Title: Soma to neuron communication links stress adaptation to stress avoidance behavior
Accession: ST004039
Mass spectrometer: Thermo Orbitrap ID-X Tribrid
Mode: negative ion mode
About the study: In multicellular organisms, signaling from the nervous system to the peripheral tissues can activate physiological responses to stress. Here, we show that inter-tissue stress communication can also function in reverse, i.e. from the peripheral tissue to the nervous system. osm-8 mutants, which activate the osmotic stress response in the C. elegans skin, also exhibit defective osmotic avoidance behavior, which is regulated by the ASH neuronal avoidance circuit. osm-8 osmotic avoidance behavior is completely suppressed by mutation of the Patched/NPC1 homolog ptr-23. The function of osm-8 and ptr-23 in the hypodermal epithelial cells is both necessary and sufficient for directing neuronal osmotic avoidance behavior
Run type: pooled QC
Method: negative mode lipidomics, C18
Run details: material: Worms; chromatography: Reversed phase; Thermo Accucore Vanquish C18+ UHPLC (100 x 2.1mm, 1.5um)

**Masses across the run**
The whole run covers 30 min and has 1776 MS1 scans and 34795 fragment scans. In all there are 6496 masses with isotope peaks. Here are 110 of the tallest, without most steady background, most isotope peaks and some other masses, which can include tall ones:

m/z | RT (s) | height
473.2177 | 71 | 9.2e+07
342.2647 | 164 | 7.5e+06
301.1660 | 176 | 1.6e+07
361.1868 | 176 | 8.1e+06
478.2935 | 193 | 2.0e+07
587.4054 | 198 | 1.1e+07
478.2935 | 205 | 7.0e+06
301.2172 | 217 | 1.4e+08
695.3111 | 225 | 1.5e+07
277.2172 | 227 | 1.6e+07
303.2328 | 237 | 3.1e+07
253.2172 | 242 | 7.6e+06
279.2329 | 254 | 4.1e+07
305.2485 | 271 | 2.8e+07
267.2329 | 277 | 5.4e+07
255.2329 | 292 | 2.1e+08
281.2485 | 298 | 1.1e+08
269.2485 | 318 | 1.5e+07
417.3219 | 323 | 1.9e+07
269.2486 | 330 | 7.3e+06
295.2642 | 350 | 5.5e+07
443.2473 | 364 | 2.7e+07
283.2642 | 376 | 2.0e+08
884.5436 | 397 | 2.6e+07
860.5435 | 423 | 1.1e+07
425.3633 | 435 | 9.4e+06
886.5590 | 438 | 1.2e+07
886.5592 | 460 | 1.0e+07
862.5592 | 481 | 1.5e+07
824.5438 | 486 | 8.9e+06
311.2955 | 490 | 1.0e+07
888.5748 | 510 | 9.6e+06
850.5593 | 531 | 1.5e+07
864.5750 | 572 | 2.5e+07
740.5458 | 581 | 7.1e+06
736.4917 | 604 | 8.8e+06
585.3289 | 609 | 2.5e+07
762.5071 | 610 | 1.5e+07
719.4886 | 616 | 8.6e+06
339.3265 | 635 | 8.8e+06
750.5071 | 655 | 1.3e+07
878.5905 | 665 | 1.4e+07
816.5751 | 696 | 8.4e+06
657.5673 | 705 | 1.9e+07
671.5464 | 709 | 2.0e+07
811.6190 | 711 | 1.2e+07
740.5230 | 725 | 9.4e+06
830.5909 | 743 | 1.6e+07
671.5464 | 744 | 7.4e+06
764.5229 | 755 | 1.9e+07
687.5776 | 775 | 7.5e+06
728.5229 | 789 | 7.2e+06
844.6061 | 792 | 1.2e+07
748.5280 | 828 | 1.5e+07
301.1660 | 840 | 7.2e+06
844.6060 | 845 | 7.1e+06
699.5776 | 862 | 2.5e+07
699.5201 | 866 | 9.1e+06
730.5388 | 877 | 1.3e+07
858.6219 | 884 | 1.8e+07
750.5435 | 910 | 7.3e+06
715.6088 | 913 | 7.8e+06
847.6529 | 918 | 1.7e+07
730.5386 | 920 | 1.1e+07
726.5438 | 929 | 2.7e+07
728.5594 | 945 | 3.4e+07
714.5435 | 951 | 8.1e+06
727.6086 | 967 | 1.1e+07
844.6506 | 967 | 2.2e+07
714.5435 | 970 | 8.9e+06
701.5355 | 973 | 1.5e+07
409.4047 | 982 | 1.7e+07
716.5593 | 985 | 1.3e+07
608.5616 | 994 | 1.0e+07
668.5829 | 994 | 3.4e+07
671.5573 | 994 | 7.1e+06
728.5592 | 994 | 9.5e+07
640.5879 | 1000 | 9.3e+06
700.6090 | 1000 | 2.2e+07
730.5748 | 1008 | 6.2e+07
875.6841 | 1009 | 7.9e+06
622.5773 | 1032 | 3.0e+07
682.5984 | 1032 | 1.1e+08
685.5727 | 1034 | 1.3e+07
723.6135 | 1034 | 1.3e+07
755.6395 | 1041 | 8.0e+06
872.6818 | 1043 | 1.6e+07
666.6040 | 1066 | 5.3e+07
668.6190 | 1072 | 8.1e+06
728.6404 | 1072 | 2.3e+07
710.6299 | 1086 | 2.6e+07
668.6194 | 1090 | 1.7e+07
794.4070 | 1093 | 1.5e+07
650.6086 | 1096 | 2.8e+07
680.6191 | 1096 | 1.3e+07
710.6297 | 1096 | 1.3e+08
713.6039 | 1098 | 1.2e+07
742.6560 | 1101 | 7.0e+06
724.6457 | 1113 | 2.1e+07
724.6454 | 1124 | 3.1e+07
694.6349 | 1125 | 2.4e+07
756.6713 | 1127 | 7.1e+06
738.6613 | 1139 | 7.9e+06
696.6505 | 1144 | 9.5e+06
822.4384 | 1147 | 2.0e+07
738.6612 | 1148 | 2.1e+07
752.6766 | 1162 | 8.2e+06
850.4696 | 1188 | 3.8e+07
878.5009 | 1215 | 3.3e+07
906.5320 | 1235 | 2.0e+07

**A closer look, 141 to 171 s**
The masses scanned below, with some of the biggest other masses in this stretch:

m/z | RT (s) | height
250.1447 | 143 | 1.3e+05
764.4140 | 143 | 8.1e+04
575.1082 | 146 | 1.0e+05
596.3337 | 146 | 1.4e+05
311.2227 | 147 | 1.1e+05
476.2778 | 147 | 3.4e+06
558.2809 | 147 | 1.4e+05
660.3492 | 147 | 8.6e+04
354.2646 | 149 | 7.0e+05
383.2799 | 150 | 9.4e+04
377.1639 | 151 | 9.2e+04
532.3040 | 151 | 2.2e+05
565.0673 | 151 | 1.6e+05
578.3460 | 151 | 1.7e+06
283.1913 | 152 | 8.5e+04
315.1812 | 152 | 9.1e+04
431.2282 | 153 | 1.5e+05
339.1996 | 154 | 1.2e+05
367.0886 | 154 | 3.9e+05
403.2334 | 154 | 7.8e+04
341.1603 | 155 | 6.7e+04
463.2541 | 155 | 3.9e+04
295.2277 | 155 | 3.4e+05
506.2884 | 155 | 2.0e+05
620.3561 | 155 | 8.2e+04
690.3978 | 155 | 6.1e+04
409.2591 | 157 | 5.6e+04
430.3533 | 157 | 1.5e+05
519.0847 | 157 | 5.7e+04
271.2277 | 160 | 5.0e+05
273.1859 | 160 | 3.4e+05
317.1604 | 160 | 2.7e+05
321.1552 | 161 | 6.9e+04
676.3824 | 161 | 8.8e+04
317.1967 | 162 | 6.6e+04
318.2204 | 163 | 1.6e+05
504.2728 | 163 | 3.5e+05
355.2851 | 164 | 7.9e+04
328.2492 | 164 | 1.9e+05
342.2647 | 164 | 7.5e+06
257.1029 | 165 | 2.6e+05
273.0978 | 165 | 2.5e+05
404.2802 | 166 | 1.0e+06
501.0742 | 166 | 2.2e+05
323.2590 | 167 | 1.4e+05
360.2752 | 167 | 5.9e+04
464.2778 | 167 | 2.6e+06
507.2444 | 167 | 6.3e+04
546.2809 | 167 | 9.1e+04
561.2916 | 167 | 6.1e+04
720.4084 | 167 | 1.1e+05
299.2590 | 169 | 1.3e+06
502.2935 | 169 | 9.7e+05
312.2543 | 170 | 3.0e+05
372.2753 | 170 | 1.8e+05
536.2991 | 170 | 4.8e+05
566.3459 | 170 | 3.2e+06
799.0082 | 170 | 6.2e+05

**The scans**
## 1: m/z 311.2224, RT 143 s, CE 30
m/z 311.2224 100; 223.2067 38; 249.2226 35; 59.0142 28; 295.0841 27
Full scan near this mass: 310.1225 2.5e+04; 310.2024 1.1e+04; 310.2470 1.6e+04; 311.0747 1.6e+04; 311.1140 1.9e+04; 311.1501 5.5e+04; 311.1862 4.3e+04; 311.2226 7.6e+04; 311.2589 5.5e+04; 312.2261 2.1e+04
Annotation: The ion is C18H31O4-. Estimated probability 0.98.
Annotated peaks: 59.0142: C2H3O2-; 223.2067: C15H27O- (loss of C3H4O3); 249.2226: C17H29O- (loss of CH2O3); 311.2224: C18H31O4- precursor

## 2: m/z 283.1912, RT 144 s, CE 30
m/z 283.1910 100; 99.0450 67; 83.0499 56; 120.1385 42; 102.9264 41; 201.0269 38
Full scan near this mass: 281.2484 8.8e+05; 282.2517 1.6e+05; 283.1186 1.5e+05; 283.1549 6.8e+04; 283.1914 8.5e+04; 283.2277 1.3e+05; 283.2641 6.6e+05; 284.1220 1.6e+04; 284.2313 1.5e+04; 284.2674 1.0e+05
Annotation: The ion is C16H27O4-. Estimated probability 0.97.
Annotated peaks: 83.0499: C5H7O-; 99.0450: C5H7O2- (loss of C11H20O2); 283.1910: C16H27O4- precursor

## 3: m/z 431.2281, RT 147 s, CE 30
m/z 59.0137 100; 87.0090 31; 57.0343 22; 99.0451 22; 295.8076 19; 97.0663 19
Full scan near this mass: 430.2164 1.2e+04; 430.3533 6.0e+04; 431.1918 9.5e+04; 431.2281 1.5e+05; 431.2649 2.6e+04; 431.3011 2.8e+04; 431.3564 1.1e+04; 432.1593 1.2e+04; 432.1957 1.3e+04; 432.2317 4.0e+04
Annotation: The ion is C21H35O9-. Estimated probability 0.98.
Annotated peaks: 57.0343: C3H5O-; 59.0137: C2H3O2-; 87.0090: C3H3O3-; 97.0663: C6H9O-; 99.0451: C5H7O2-

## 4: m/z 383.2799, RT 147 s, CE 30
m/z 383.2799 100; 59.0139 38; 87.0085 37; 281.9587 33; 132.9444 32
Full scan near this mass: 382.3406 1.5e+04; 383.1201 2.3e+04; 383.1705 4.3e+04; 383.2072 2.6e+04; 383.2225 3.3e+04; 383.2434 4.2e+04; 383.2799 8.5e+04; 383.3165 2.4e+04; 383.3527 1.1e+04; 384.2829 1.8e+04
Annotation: The ion is C22H39O5-. Estimated probability 0.95.
Annotated peaks: 59.0139: C2H3O2-; 87.0085: C3H3O3-; 383.2799: C22H39O5- precursor

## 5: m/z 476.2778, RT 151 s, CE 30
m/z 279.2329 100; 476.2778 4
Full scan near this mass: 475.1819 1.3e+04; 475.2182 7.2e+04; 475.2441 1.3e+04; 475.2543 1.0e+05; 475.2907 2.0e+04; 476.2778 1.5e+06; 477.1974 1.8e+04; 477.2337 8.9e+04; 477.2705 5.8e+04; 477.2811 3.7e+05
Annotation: lysophosphatidylethanolamine; LPE 18:2; C23H44NO7P; [M-H]-. The chain is known only by its carbons and double bonds.
Annotated peaks: 279.2329: C18H31O2- (loss of C5H12NO5P); 476.2778: C23H43NO7P- precursor

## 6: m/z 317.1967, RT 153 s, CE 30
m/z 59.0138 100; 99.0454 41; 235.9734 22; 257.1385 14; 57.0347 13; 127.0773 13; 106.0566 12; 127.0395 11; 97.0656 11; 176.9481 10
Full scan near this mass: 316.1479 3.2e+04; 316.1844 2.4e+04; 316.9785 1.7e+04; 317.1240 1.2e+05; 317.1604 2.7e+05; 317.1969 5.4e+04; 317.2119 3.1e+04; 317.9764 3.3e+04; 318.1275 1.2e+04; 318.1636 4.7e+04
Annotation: The ion is C16H29O6-. Estimated probability 0.93.
Annotated peaks: 57.0347: C3H5O-; 59.0138: C2H3O2-; 97.0656: C6H9O-; 99.0454: C5H7O2-; 127.0395: C6H7O3- (loss of C10H22O3); 127.0773: C7H11O2- (loss of C9H18O4)

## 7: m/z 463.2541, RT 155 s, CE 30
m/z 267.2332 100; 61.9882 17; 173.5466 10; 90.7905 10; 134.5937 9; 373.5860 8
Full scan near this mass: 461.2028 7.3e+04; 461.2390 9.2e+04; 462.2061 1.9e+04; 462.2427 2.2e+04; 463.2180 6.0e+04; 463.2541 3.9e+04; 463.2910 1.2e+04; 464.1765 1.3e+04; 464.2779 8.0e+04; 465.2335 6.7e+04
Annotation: Tentative composition C22H39O10-. This ion alone may not settle the call. Estimated probability 0.83. The spectrum may be mixed.
Annotated peaks: 267.2332: C17H31O2- (loss of C5H8O8)

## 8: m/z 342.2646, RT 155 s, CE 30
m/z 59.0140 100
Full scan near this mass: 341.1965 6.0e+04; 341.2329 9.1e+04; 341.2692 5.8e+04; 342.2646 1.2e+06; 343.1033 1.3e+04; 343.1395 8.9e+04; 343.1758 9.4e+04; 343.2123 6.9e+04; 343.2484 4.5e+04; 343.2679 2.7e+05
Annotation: The ion is C19H36NO4-. Estimated probability 0.96.
Annotated peaks: 59.0140: C2H3O2-

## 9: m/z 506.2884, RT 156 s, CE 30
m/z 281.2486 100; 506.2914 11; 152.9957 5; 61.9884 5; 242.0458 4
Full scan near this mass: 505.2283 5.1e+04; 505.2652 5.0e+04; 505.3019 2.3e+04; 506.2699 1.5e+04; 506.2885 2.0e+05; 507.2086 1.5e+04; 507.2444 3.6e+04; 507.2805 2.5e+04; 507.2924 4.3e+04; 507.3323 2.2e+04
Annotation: Ion C24H45NO8P-, likely [M-H]- of C24H46NO8P; structure open. Estimated probability 0.96.
Structure candidates for C24H46NO8P [M-H]-, most likely first: 0.15 CCCCCCCCC=CCCCCCCCC(=O)OCC(COP(=O)(O)OCCN)OC=O (in silico); 0.08 CCCCCCCCC=CCCCCCCCC(=O)OC(COC=O)COP(=O)(O)OCCN (in silico); 0.77 other
Annotated peaks: 152.9957: C3H6O5P-; 281.2486: C18H33O2-; 506.2914: C24H45NO8P- precursor

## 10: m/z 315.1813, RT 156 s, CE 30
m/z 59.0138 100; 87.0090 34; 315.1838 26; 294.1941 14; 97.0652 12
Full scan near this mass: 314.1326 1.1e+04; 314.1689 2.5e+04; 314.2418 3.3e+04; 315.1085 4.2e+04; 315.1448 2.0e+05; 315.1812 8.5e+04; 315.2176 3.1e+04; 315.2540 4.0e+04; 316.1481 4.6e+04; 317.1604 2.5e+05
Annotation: The ion is C16H27O6-. Estimated probability 0.99.
Annotated peaks: 59.0138: C2H3O2-; 87.0090: C3H3O3-; 97.0652: C6H9O-; 315.1838: C16H27O6- precursor

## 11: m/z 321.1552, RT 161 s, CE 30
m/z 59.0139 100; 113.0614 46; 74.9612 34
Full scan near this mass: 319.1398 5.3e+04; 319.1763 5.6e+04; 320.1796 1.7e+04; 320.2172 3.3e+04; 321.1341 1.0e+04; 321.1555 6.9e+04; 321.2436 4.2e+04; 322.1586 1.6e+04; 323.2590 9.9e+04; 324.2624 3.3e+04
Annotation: The ion is C14H25O8-. Estimated probability 0.97.
Annotated peaks: 59.0139: C2H3O2-; 113.0614: C6H9O2-

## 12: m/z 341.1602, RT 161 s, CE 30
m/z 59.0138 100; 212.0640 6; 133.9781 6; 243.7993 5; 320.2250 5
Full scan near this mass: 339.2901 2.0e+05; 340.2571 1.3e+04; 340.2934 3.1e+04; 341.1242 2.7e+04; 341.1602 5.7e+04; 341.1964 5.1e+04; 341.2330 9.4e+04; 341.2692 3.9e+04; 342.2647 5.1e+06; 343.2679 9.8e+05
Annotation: The ion is C17H25O7-. Estimated probability 0.90.
Annotated peaks: 59.0138: C2H3O2-

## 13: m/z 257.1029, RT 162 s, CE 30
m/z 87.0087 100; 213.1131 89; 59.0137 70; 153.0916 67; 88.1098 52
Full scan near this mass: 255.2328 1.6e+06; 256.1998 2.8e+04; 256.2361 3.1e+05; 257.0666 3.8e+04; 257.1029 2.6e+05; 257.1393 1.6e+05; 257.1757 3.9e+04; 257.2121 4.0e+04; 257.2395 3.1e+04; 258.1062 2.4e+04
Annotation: The ion is C12H17O6-. Estimated probability 0.92.
Structure candidates for C12H18O6 [M-H]-, most likely first: 0.18 Hexylitaconic acid E, C=C(C(=O)O)C(CCCCCOC(C)=O)C(=O)O; 0.82 other
Annotated peaks: 59.0137: C2H3O2- (loss of C10H14O4); 87.0087: C3H3O3- (loss of C9H14O3); 153.0916: C9H13O2- (loss of C3H4O4); 213.1131: C11H17O4- (loss of CO2)

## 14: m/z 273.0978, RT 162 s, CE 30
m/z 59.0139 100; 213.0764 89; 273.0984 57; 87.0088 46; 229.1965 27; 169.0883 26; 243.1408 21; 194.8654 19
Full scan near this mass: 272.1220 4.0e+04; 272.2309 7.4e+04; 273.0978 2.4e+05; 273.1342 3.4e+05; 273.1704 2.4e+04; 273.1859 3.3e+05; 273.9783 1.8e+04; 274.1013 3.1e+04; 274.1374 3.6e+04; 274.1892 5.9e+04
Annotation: The ion is C12H17O7-. Estimated probability 0.99.
Annotated peaks: 59.0139: C2H3O2-; 87.0088: C3H3O3- (loss of C9H14O4); 213.0764: C10H13O5- (loss of C2H4O2); 273.0984: C12H17O7- precursor

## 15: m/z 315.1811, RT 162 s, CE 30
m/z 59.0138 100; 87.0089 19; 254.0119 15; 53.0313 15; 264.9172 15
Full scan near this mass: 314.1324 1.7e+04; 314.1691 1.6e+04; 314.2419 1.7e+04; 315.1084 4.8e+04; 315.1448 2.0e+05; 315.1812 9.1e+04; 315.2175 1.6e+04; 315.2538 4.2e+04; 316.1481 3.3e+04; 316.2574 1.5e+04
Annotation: The ion is C16H27O6-. Estimated probability 0.91.
Annotated peaks: 59.0138: C2H3O2-; 87.0089: C3H3O3-

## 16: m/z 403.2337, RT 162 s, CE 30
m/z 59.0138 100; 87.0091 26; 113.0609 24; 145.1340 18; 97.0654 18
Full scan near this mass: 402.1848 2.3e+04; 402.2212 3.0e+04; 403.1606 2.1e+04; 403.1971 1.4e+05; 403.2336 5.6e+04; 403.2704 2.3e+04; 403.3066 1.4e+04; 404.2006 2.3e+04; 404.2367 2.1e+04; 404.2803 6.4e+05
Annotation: The ion is C20H35O8-. Estimated probability 0.98.
Annotated peaks: 59.0138: C2H3O2-; 87.0091: C3H3O3-; 97.0654: C6H9O-; 113.0609: C6H9O2-

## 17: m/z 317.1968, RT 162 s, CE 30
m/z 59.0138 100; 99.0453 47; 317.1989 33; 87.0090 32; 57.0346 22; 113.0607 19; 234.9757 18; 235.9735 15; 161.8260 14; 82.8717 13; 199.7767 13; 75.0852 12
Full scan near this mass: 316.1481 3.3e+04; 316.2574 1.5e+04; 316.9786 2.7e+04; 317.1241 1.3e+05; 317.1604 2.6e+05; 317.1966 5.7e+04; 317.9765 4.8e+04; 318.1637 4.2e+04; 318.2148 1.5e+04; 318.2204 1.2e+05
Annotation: The ion is C16H29O6-. Estimated probability 0.98.
Annotated peaks: 57.0346: C3H5O-; 59.0138: C2H3O2-; 87.0090: C3H3O3-; 99.0453: C5H7O2-; 113.0607: C6H9O2-; 317.1989: C16H29O6- precursor

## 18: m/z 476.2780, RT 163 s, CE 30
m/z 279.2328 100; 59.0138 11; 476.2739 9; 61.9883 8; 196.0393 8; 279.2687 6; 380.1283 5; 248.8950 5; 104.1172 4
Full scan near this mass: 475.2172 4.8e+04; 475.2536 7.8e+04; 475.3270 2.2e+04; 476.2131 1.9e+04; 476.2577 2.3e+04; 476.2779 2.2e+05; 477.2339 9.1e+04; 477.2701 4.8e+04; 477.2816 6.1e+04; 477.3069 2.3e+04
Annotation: Lipid: LPE 18:2 (C23H44NO7P, [M-H]-). The chain is known only by its carbons and double bonds.
Annotated peaks: 59.0138: C2H3O2-; 279.2328: C18H31O2- (loss of C5H12NO5P); 279.2687: C19H35O- (loss of C4H8NO6P); 476.2739: C23H43NO7P- precursor

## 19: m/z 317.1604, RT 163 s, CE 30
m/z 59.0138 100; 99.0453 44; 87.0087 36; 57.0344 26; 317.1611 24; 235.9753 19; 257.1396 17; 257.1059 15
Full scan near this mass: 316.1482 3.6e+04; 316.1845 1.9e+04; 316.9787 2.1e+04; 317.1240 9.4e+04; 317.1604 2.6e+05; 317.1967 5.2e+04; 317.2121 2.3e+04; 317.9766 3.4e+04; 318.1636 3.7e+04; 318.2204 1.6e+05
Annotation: The ion is C15H25O7-. Estimated probability 0.92.
Annotated peaks: 57.0344: C3H5O-; 59.0138: C2H3O2-; 87.0087: C3H3O3-; 99.0453: C5H7O2-; 257.1396: C13H21O5- (loss of C2H4O2); 317.1611: C15H25O7- precursor

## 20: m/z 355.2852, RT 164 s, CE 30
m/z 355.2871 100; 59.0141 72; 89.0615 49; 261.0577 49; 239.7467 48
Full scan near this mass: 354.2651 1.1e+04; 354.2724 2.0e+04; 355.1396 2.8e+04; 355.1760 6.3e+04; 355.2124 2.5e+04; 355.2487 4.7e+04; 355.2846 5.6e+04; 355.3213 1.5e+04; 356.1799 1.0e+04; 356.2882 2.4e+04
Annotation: The ion is C21H39O4-. Estimated probability 0.93.
Annotated peaks: 59.0141: C2H3O2-; 355.2871: C21H39O4- precursor

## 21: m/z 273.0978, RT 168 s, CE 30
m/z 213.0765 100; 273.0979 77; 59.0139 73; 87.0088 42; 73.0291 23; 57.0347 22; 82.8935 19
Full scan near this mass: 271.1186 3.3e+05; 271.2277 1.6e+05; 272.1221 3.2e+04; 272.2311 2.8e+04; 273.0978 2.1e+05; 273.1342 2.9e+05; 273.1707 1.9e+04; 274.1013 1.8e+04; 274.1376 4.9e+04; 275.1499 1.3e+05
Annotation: The ion is C12H17O7-. Estimated probability 0.99.
Annotated peaks: 57.0347: C3H5O-; 59.0139: C2H3O2-; 73.0291: C3H5O2-; 87.0088: C3H3O3- (loss of C9H14O4); 213.0765: C10H13O5- (loss of C2H4O2); 273.0979: C12H17O7- precursor

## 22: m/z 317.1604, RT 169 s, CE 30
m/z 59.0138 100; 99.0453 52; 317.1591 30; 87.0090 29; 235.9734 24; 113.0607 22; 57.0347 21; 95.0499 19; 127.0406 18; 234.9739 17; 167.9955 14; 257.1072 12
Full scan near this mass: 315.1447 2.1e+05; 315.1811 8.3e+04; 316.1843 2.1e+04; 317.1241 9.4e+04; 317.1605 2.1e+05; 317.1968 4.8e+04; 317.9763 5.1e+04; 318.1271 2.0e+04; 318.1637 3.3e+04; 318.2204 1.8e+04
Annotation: Tentative composition C15H25O7-. Estimated probability 0.84.
Annotated peaks: 57.0347: C3H5O-; 59.0138: C2H3O2-; 87.0090: C3H3O3-; 95.0499: C6H7O-; 99.0453: C5H7O2-; 113.0607: C6H9O2-; 127.0406: C6H7O3- (loss of C9H18O4); 317.1591: C15H25O7- precursor

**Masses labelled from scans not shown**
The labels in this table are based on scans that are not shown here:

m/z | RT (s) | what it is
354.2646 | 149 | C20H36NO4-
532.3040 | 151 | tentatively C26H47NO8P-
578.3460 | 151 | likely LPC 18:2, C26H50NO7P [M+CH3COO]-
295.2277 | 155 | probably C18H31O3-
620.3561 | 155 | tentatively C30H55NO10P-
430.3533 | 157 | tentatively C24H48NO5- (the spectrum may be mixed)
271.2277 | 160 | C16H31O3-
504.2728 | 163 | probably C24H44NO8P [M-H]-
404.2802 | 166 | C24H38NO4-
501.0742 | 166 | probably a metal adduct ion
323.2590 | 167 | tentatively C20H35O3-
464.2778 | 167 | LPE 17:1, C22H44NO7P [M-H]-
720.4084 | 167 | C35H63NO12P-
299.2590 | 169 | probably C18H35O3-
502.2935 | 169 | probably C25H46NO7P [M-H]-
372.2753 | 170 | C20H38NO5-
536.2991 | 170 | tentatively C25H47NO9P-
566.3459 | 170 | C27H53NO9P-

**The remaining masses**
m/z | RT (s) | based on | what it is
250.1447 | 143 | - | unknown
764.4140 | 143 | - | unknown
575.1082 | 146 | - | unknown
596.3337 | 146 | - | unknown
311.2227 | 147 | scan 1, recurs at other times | C18H31O4- (perhaps background, or a peak's tail)
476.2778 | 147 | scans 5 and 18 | LPE 18:2, C23H44NO7P [M-H]-
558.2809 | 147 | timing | probably [M-H+CH3COONa]- of the molecule that gives 476.2778 (LPE 18:2)
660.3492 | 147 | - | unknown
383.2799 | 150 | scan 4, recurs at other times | C22H39O5- (perhaps background, or a peak's tail)
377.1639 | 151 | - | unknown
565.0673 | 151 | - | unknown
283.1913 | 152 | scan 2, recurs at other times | C16H27O4- (perhaps background, or a peak's tail)
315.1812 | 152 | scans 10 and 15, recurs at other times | C16H27O6- (perhaps background, or a peak's tail)
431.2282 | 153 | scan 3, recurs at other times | C21H35O9- (perhaps background, or a peak's tail)
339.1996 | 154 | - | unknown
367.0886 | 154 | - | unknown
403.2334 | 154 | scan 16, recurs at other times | C20H35O8- (perhaps background, or a peak's tail)
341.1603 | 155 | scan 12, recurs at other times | C17H25O7- (perhaps background, or a peak's tail)
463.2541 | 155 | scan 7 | tentatively C22H39O10- (the spectrum may be mixed)
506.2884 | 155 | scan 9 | probably C24H46NO8P [M-H]-
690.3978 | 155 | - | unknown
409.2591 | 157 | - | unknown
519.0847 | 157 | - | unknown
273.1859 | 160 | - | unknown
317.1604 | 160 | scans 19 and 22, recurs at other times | C15H25O7- (perhaps background, or a peak's tail)
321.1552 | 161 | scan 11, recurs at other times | C14H25O8- (perhaps background, or a peak's tail)
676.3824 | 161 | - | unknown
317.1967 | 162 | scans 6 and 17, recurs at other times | C16H29O6- (perhaps background, or a peak's tail)
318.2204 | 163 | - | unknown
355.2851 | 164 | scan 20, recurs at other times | C21H39O4- (perhaps background, or a peak's tail)
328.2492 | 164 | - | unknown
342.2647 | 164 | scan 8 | C19H36NO4-
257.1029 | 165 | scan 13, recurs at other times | C12H17O6- (perhaps background, or a peak's tail)
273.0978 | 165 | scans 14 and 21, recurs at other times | C12H17O7- (perhaps background, or a peak's tail)
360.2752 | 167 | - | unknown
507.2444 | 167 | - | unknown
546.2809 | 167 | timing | probably [M-H+CH3COONa]- of the molecule that gives 464.2778 (LPE 17:1)
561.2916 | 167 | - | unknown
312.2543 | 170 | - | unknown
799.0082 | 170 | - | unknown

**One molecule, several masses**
- At 147 s, 2 masses probably come from one molecule, LPE 18:2 (C23H44NO7P): 476.2778 [M-H]- and 558.2809 [M-H+CH3COONa]-.
- At 167 s, 2 masses probably come from one molecule, LPE 17:1 (C22H44NO7P): 464.2778 [M-H]- and 546.2809 [M-H+CH3COONa]-.